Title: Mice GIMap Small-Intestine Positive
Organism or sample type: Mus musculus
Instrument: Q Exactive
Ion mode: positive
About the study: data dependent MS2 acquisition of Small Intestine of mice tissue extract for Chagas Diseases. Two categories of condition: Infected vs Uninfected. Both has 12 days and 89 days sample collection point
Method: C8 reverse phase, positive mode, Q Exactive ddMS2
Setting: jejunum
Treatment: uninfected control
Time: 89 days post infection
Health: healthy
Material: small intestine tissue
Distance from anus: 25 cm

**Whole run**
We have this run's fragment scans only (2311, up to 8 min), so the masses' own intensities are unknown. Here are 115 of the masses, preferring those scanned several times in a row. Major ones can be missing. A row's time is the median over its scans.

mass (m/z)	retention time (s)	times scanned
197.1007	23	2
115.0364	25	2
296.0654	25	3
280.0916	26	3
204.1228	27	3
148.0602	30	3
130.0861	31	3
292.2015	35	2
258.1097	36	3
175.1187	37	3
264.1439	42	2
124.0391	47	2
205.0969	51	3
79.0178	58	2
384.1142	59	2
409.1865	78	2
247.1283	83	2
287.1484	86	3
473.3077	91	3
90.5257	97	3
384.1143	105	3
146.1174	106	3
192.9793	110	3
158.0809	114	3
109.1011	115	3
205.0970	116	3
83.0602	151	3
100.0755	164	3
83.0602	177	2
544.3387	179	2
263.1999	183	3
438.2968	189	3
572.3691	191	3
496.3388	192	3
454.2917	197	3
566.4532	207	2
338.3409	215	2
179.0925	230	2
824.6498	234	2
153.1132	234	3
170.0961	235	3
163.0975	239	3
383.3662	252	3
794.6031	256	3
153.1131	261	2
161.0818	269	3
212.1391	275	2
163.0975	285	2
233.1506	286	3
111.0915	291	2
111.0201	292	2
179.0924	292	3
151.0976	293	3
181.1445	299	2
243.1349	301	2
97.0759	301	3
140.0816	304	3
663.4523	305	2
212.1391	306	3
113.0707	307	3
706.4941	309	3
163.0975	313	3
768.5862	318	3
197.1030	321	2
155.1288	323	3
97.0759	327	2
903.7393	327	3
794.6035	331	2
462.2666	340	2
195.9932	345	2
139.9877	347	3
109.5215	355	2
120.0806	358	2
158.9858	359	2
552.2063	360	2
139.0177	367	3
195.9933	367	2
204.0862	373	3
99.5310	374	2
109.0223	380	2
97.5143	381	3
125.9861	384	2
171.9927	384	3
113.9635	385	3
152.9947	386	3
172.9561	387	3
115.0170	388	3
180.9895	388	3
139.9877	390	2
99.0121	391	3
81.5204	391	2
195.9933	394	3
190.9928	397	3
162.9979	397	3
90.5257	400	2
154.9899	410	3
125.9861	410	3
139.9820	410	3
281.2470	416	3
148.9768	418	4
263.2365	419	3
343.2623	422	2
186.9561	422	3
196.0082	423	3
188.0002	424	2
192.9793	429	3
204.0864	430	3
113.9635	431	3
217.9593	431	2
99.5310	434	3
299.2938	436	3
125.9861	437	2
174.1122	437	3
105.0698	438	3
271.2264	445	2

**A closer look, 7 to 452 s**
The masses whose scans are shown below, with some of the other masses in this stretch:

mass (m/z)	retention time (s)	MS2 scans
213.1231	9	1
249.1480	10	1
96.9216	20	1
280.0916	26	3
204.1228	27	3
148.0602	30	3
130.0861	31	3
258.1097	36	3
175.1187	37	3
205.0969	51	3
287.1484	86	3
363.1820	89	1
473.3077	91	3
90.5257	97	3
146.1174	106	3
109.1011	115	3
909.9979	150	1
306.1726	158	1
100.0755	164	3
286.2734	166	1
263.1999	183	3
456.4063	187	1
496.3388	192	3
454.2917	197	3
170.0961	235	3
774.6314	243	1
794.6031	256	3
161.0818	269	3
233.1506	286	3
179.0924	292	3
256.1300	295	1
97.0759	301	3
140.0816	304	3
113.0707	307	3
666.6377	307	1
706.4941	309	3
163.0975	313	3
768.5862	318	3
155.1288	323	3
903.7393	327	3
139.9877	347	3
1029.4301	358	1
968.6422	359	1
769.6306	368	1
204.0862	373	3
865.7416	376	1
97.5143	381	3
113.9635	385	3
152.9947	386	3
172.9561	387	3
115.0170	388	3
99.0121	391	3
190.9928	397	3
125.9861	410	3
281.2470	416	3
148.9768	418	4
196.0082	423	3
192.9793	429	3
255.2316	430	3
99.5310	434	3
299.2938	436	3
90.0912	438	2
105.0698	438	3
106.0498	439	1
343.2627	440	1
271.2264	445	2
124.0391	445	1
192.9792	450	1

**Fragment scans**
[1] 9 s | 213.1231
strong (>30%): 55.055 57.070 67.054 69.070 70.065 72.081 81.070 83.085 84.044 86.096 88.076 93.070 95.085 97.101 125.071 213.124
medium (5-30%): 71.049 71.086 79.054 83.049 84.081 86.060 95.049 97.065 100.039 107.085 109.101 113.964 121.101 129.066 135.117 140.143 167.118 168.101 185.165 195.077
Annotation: Ion formula C10H17N2O3+; adduct and structure open.
Annotated peaks: 213.124 = precursor; 168.101 = C9H14NO2+ (loss of CH3NO); 167.118 = C9H15N2O+ (loss of CH2O2); 129.066 = C5H9N2O2+ (loss of C5H8O); 125.071 = C6H9N2O+ (loss of C4H8O2); 121.101 = C9H13+ (loss of CH4N2O3); 109.101 = C8H13+; 107.085 = C8H11+; 100.039 = C4H6NO2+; 97.101 = C7H13+; 97.065 = C6H9O+; 95.085 = C7H11+; 95.049 = C6H7O+; 93.070 = C7H9+; 88.076 = C4H10NO+; 86.096 = C5H12N+; 86.060 = C4H8NO+; 84.081 = C5H10N+; 84.044 = C4H6NO+; 83.085 = C6H11+; 83.049 = C5H7O+; 81.070 = C6H9+; 79.054 = C6H7+; 72.081 = C4H10N+; 71.086 = C5H11+; 71.049 = C4H7O+; 70.065 = C4H8N+; 69.070 = C5H9+; 67.054 = C5H7+; 57.070 = C4H9+; 55.055 = C4H7+

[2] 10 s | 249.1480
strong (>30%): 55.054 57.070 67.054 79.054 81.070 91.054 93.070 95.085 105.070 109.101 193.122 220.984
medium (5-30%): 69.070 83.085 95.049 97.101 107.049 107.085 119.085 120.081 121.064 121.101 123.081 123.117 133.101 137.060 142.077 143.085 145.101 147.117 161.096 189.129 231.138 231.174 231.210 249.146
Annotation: Ion formula C15H21O3+; adduct and structure open.
Annotated peaks: 249.146 = precursor; 231.138 = C15H19O2+ (loss of H2O); 193.122 = C12H17O2+ (loss of C3H4O); 161.096 = C11H13O+ (loss of C4H8O2); 147.117 = C11H15+; 145.101 = C11H13+; 143.085 = C11H11+; 137.060 = C8H9O2+; 133.101 = C10H13+; 123.117 = C9H15+; 123.081 = C8H11O+; 121.101 = C9H13+; 121.064 = C8H9O+; 119.085 = C9H11+; 109.101 = C8H13+; 107.085 = C8H11+; 107.049 = C7H7O+; 105.070 = C8H9+; 97.101 = C7H13+; 95.085 = C7H11+; 95.049 = C6H7O+; 93.070 = C7H9+; 91.054 = C7H7+; 83.085 = C6H11+; 81.070 = C6H9+; 79.054 = C6H7+; 69.070 = C5H9+; 67.054 = C5H7+; 57.070 = C4H9+; 55.054 = C4H7+

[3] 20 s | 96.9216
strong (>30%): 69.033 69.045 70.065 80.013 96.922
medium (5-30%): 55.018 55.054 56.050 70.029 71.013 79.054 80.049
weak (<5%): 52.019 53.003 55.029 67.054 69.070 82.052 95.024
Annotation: Not annotated.

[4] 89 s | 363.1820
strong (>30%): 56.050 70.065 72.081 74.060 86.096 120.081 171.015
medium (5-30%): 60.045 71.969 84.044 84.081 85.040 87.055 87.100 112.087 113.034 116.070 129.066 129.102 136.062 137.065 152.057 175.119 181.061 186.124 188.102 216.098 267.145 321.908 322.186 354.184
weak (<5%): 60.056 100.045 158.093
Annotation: Fragments with one fitting formula: 136.062 C5H6N5+, 129.102 C6H13N2O+, 129.066 C5H9N2O2+, 120.081 C8H10N+, 116.070 C5H10NO2+, 113.034 C4H5N2O2+, 112.087 C5H10N3+, 87.055 C3H7N2O+, 86.096 C5H12N+, 85.040 C3H5N2O+, 84.081 C5H10N+, 84.044 C4H6NO+, 74.060 C3H8NO+, 72.081 C4H10N+, 70.065 C4H8N+, 60.045 C2H6NO+, 56.050 C3H6N+. Possible markers: 136.062 (protonated adenine), 120.081 (phenylalanine immonium), 86.096 (leucine or isoleucine immonium).

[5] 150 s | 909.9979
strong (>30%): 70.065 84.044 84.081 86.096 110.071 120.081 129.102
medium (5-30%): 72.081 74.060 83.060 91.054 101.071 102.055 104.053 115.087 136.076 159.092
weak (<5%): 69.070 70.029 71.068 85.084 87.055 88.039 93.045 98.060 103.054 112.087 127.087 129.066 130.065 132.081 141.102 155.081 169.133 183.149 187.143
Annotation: Fragments with one fitting formula: 159.092 C10H11N2+, 136.076 C8H10NO+, 129.102 C6H13N2O+, 120.081 C8H10N+, 115.087 C5H11N2O+, 110.071 C5H8N3+, 102.055 C4H8NO2+, 101.071 C4H9N2O+, 91.054 C7H7+, 86.096 C5H12N+, 84.081 C5H10N+, 84.044 C4H6NO+, 83.060 C4H7N2+, 74.060 C3H8NO+, 72.081 C4H10N+, 70.065 C4H8N+. Possible markers: 136.076 (tyrosine immonium), 120.081 (phenylalanine immonium), 110.071 (histidine immonium).

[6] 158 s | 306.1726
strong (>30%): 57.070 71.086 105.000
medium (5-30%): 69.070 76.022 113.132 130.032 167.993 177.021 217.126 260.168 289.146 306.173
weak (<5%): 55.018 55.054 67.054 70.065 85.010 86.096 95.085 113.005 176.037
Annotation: Ion formula C14H28NO4S+; adduct and structure open. Class: Carboxylic acids and derivatives.
Annotated peaks: 306.173 = precursor; 289.146 = C14H25O4S+ (loss of NH3); 260.168 = C13H26NO2S+ (loss of CH2O2); 217.126 = C11H21O2S+ (loss of C3H7NO2); 177.021 = C6H9O4S+; 130.032 = C5H8NOS+; 113.132 = C8H17+; 105.000 = C3H5O2S+; 85.010 = C4H5S+; 76.022 = C2H6NS+; 71.086 = C5H11+; 70.065 = C4H8N+; 69.070 = C5H9+; 57.070 = C4H9+

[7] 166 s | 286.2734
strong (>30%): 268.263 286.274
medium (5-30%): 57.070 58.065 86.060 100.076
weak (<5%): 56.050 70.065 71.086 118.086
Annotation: C17H36NO2+; most likely C17H35NO2 as [M+H]+. No structure assigned.
Annotated peaks: 286.274 = precursor; 268.263 = C17H34NO+ (loss of H2O); 100.076 = C5H10NO+; 86.060 = C4H8NO+; 58.065 = C3H8N+; 57.070 = C4H9+

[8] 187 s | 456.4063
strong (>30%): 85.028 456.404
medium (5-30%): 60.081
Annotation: Ion formula C27H54NO4+; adduct and structure open.
Annotated peaks: 456.404 = precursor; 85.028 = C4H5O2+; 60.081 = C3H10N+

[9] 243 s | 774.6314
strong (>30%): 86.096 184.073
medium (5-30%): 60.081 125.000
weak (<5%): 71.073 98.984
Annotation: Fragments with one fitting formula: 86.096 C5H12N+, 60.081 C3H10N+.

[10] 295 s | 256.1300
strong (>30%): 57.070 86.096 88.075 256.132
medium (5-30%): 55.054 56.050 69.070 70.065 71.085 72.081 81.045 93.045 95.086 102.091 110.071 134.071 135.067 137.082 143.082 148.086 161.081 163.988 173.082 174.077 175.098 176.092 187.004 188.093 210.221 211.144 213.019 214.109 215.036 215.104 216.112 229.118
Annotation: Ion formula C14H19NNaO2+; adduct and structure open. Another ion of the same compound would help confirm this.
Annotated peaks: 256.132 = precursor; 216.112 = C12H17NaO2+•; 215.104 = C12H16NaO2+ (loss of C2H3N); 175.098 = C11H13NO+•; 173.082 = C9H12NNaO+•; 102.091 = C5H12NO+; 95.086 = C7H11+; 88.075 = C4H10NO+; 86.096 = C5H12N+; 72.081 = C4H10N+; 71.085 = C5H11+; 70.065 = C4H8N+; 69.070 = C5H9+; 57.070 = C4H9+; 56.050 = C3H6N+; 55.054 = C4H7+

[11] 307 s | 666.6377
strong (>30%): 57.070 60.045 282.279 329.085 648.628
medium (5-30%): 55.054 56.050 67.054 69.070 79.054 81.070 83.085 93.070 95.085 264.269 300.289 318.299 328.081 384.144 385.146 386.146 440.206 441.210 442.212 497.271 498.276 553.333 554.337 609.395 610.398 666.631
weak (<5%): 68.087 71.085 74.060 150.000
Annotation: C42H84NO4+; most likely C42H83NO4 as [M+H]+. No structure assigned.
Annotated peaks: 666.631 = precursor; 648.628 = C42H82NO3+ (loss of H2O); 300.289 = C18H38NO2+; 282.279 = C18H36NO+; 264.269 = C18H34N+; 95.085 = C7H11+; 93.070 = C7H9+; 83.085 = C6H11+; 81.070 = C6H9+; 79.054 = C6H7+; 74.060 = C3H8NO+; 69.070 = C5H9+; 67.054 = C5H7+; 60.045 = C2H6NO+; 57.070 = C4H9+; 56.050 = C3H6N+; 55.054 = C4H7+

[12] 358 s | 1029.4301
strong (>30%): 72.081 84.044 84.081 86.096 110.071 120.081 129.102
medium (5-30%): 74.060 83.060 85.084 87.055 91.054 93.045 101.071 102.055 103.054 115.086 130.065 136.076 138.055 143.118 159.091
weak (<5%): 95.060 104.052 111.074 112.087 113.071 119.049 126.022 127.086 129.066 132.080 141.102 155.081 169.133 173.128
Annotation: Tentative composition C50H65N10O10S2+.
Annotated peaks: 169.133 = C9H17N2O+; 159.091 = C10H11N2+; 143.118 = C7H15N2O+; 138.055 = C7H8NO2+; 136.076 = C8H10NO+; 132.080 = C9H10N+; 130.065 = C9H8N+; 129.102 = C6H13N2O+; 129.066 = C5H9N2O2+; 120.081 = C8H10N+; 119.049 = C8H7O+; 115.086 = C5H11N2O+; 113.071 = C5H9N2O+; 112.087 = C5H10N3+; 110.071 = C5H8N3+; 104.052 = C4H10NS+; 103.054 = C8H7+; 102.055 = C4H8NO2+; 101.071 = C4H9N2O+; 95.060 = C5H7N2+; 93.045 = C5H5N2+; 91.054 = C7H7+; 87.055 = C3H7N2O+; 86.096 = C5H12N+; 84.081 = C5H10N+; 84.044 = C4H6NO+; 83.060 = C4H7N2+; 74.060 = C3H8NO+; 72.081 = C4H10N+
Candidates for C50H64N10O10S2 [M+H]+, with the chance of each: CC(N)C(=O)NC1CSSCC(C(=O)NC(C(=O)O)C(C)C)NC(=O)C(Cc2ccc(O)cc2)NC(=O)C(CCCCN)NC(=O)C2Cc3c([nH]c4ccccc34)CN2C(=O)C(Cc2ccccc2)NC1=O: 0.23; CC(N)C(=O)NC1CSSCC(C(=O)NC(C(=O)O)C(C)C)NC(=O)C(Cc2ccc(O)cc2)NC(=O)C(CCCCN)N2Cc3[nH]c4ccccc4c3CC(NC(=O)C(Cc3ccccc3)NC1=O)C2=O: 0.07; something else: 0.70

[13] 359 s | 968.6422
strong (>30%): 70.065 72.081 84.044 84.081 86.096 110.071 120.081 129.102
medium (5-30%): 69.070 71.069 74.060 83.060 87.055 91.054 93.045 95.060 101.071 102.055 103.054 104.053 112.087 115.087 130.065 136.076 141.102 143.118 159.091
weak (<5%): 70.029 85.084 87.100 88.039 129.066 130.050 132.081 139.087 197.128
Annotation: Fragments with one fitting formula: 159.091 C10H11N2+, 143.118 C7H15N2O+, 141.102 C7H13N2O+, 136.076 C8H10NO+, 130.065 C9H8N+, 129.102 C6H13N2O+, 120.081 C8H10N+, 115.087 C5H11N2O+, 112.087 C5H10N3+, 110.071 C5H8N3+, 103.054 C8H7+, 102.055 C4H8NO2+, 101.071 C4H9N2O+, 95.060 C5H7N2+, 93.045 C5H5N2+, 91.054 C7H7+, 87.055 C3H7N2O+, 86.096 C5H12N+, 84.081 C5H10N+, 84.044 C4H6NO+, 83.060 C4H7N2+, 74.060 C3H8NO+, 72.081 C4H10N+, 70.065 C4H8N+, 69.070 C5H9+. Possible markers: 136.076 (tyrosine immonium), 120.081 (phenylalanine immonium), 110.071 (histidine immonium).

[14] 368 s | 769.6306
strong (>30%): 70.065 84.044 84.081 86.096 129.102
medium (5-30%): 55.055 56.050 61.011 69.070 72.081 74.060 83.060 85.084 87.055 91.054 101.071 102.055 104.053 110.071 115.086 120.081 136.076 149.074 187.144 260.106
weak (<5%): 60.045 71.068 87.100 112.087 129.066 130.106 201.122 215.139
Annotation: Fragments with one fitting formula: 136.076 C8H10NO+, 129.102 C6H13N2O+, 120.081 C8H10N+, 115.086 C5H11N2O+, 110.071 C5H8N3+, 102.055 C4H8NO2+, 101.071 C4H9N2O+, 91.054 C7H7+, 87.055 C3H7N2O+, 86.096 C5H12N+, 84.081 C5H10N+, 84.044 C4H6NO+, 83.060 C4H7N2+, 74.060 C3H8NO+, 72.081 C4H10N+, 70.065 C4H8N+, 69.070 C5H9+, 56.050 C3H6N+, 55.055 C4H7+. Possible markers: 110.071 (histidine immonium), 86.096 (leucine or isoleucine immonium), 84.081 (lysine or pipecolate immonium).

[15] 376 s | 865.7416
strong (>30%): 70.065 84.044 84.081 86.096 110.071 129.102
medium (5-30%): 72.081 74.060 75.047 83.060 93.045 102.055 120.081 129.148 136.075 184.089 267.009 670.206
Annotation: Fragments with one fitting formula: 136.075 C8H10NO+, 129.102 C6H13N2O+, 120.081 C8H10N+, 110.071 C5H8N3+, 102.055 C4H8NO2+, 93.045 C5H5N2+, 86.096 C5H12N+, 84.081 C5H10N+, 84.044 C4H6NO+, 83.060 C4H7N2+, 74.060 C3H8NO+, 72.081 C4H10N+, 70.065 C4H8N+. Possible markers: 110.071 (histidine immonium), 86.096 (leucine or isoleucine immonium), 84.081 (lysine or pipecolate immonium).

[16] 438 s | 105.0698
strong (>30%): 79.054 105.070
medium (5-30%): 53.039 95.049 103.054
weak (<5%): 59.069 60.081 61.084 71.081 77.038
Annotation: Ion formula C8H9+; adduct and structure open.
Annotated peaks: 105.070 = precursor; 79.054 = C6H7+ (loss of C2H2); 77.038 = C6H5+ (loss of C2H4); 53.039 = C4H5+ (loss of C4H4)

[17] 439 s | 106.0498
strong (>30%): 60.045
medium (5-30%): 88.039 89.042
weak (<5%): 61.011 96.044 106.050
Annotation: C3H8NO3+; most likely C3H7NO3 as [M+H]+. No structure assigned.
Annotated peaks: 106.050 = precursor; 88.039 = C3H6NO2+ (loss of H2O); 60.045 = C2H6NO+ (loss of CH2O2)
Candidates for C3H7NO3 [M+H]+, with the chance of each: SERINE, NC(CO)C(=O)O: 0.49; something else: 0.51

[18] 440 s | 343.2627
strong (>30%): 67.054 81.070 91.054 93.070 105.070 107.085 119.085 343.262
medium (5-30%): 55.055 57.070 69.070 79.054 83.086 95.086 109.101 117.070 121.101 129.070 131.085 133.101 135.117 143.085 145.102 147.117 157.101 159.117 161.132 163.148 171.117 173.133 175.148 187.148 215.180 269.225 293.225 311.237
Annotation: Ion formula C23H35O2+; adduct and structure open.
Annotated peaks: 343.262 = precursor; 311.237 = C22H31O+ (loss of CH4O); 293.225 = C22H29+; 269.225 = C20H29+ (loss of C3H6O2); 215.180 = C16H23+; 187.148 = C14H19+; 175.148 = C13H19+; 173.133 = C13H17+; 171.117 = C13H15+; 163.148 = C12H19+; 161.132 = C12H17+; 159.117 = C12H15+; 157.101 = C12H13+; 147.117 = C11H15+; 145.102 = C11H13+; 143.085 = C11H11+; 135.117 = C10H15+; 133.101 = C10H13+; 131.085 = C10H11+; 129.070 = C10H9+; 121.101 = C9H13+; 119.085 = C9H11+; 117.070 = C9H9+; 109.101 = C8H13+; 107.085 = C8H11+; 105.070 = C8H9+; 95.086 = C7H11+; 93.070 = C7H9+; 91.054 = C7H7+; 83.086 = C6H11+; 81.070 = C6H9+; 79.054 = C6H7+; 69.070 = C5H9+; 67.054 = C5H7+; 57.070 = C4H9+; 55.055 = C4H7+

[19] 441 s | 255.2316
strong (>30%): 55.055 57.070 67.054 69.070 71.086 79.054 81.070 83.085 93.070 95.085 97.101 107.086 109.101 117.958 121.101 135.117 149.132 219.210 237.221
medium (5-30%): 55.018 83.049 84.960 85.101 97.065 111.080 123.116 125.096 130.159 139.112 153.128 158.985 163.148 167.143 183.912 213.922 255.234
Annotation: Ion formula C16H31O2+; adduct and structure open.
Annotated peaks: 255.234 = precursor; 237.221 = C16H29O+ (loss of H2O); 219.210 = C16H27+ (loss of 2 H2O); 167.143 = C11H19O+ (loss of C5H12O); 153.128 = C10H17O+; 139.112 = C9H15O+; 135.117 = C10H15+; 125.096 = C8H13O+; 123.116 = C9H15+; 121.101 = C9H13+; 111.080 = C7H11O+; 109.101 = C8H13+; 107.086 = C8H11+; 97.101 = C7H13+; 97.065 = C6H9O+; 95.085 = C7H11+; 93.070 = C7H9+; 85.101 = C6H13+; 83.085 = C6H11+; 83.049 = C5H7O+; 81.070 = C6H9+; 79.054 = C6H7+; 71.086 = C5H11+; 69.070 = C5H9+; 67.054 = C5H7+; 57.070 = C4H9+; 55.055 = C4H7+; 55.018 = C3H3O+

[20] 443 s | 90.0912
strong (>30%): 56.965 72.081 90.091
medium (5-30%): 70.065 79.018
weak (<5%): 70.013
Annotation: C4H12NO+; most likely C4H11NO as [M+H]+. No structure assigned.
Annotated peaks: 90.091 = precursor; 72.081 = C4H10N+ (loss of H2O)
Candidates for C4H11NO [M+H]+, with the chance of each: Dimethylethanolamine, CN(C)CCO: 0.50; something else: 0.50

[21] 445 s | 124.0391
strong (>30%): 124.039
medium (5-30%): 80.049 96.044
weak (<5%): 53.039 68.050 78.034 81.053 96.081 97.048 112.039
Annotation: C6H5NO2, seen as [M+H]+. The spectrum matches nicotinic acid, O=C(O)c1cccnc1 (MSI level 2). Ambiguous: Isonicotinic acid (O=C(O)c1ccncc1) fits too.
Annotated peaks: 124.039 = precursor; 96.044 = C5H6NO+ (loss of CO); 80.049 = C5H6N+ (loss of CO2); 78.034 = C5H4N+ (loss of CH2O2); 68.050 = C4H6N+ (loss of C2O2); 53.039 = C4H5+ (loss of C2HNO2)

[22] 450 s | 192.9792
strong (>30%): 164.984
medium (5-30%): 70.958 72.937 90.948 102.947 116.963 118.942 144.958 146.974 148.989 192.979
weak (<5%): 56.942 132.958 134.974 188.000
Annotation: Reads as iron adduct ion (FeC4H9O5+).

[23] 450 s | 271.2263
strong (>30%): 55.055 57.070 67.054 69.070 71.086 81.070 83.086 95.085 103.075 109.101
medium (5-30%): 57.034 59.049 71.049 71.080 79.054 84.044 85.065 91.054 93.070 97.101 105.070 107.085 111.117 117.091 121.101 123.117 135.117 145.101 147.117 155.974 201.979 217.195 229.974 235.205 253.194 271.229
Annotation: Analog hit: MG 18:1 | [M+H-H2O]+ | delta -68.0626 | -C5H8. That gives C16H31O3+. Treat the relationship as a lead only.
Annotated peaks: 271.229 = precursor; 135.117 = C10H15+; 123.117 = C9H15+; 121.101 = C9H13+; 111.117 = C8H15+; 109.101 = C8H13+; 107.085 = C8H11+; 105.070 = C8H9+; 97.101 = C7H13+; 95.085 = C7H11+; 93.070 = C7H9+; 91.054 = C7H7+; 85.065 = C5H9O+; 83.086 = C6H11+; 81.070 = C6H9+; 79.054 = C6H7+; 71.086 = C5H11+; 71.049 = C4H7O+; 69.070 = C5H9+; 67.054 = C5H7+; 57.070 = C4H9+; 57.034 = C3H5O+; 55.055 = C4H7+

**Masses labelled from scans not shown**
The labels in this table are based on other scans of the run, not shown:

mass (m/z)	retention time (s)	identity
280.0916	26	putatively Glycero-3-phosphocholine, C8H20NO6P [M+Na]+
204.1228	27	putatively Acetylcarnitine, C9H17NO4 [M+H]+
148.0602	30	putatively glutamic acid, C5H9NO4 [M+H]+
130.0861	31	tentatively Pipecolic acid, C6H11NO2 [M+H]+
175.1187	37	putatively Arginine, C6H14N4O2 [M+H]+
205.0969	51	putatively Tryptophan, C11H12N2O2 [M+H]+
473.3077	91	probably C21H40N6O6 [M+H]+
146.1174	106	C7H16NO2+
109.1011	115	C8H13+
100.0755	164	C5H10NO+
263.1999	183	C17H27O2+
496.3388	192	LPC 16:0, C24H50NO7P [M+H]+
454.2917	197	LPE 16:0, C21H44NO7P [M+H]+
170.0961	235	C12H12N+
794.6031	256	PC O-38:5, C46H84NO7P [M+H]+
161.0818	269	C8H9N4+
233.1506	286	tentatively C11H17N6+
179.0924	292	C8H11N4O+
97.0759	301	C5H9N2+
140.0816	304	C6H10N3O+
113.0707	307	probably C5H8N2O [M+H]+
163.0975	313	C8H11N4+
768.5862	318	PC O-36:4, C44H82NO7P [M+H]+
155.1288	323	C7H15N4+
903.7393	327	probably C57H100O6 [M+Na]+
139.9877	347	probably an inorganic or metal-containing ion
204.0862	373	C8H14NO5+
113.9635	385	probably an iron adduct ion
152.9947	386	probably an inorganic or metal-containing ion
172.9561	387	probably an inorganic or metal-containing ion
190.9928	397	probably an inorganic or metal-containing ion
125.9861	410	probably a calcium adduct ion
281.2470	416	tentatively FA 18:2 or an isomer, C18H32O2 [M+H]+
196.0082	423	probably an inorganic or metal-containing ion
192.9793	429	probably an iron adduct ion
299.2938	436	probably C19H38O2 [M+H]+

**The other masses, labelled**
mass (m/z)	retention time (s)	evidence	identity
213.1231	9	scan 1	C10H17N2O3+
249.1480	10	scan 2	C15H21O3+
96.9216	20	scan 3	not assigned
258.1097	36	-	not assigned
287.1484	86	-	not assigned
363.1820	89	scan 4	not assigned
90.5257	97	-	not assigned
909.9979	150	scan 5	not assigned
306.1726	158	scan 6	C14H28NO4S+
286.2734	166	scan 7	probably C17H35NO2 [M+H]+
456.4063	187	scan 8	C27H54NO4+
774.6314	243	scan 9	not assigned
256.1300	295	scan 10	probably C14H19NNaO2+
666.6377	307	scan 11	probably C42H83NO4 [M+H]+
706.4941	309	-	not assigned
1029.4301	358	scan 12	tentatively C50H65N10O10S2+
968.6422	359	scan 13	not assigned
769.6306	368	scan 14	not assigned
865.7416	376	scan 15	not assigned
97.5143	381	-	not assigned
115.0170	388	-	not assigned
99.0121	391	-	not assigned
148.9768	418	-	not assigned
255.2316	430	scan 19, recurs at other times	C16H31O2+ (perhaps background, or a peak's tail)
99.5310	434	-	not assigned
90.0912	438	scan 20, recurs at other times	probably C4H11NO [M+H]+ (perhaps background, or a peak's tail)
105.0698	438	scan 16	C8H9+
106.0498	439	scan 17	probably C3H7NO3 [M+H]+
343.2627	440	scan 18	C23H35O2+
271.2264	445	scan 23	C16H31O3+
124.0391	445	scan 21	putatively nicotinic acid or an isomer, C6H5NO2 [M+H]+
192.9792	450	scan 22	probably an iron adduct ion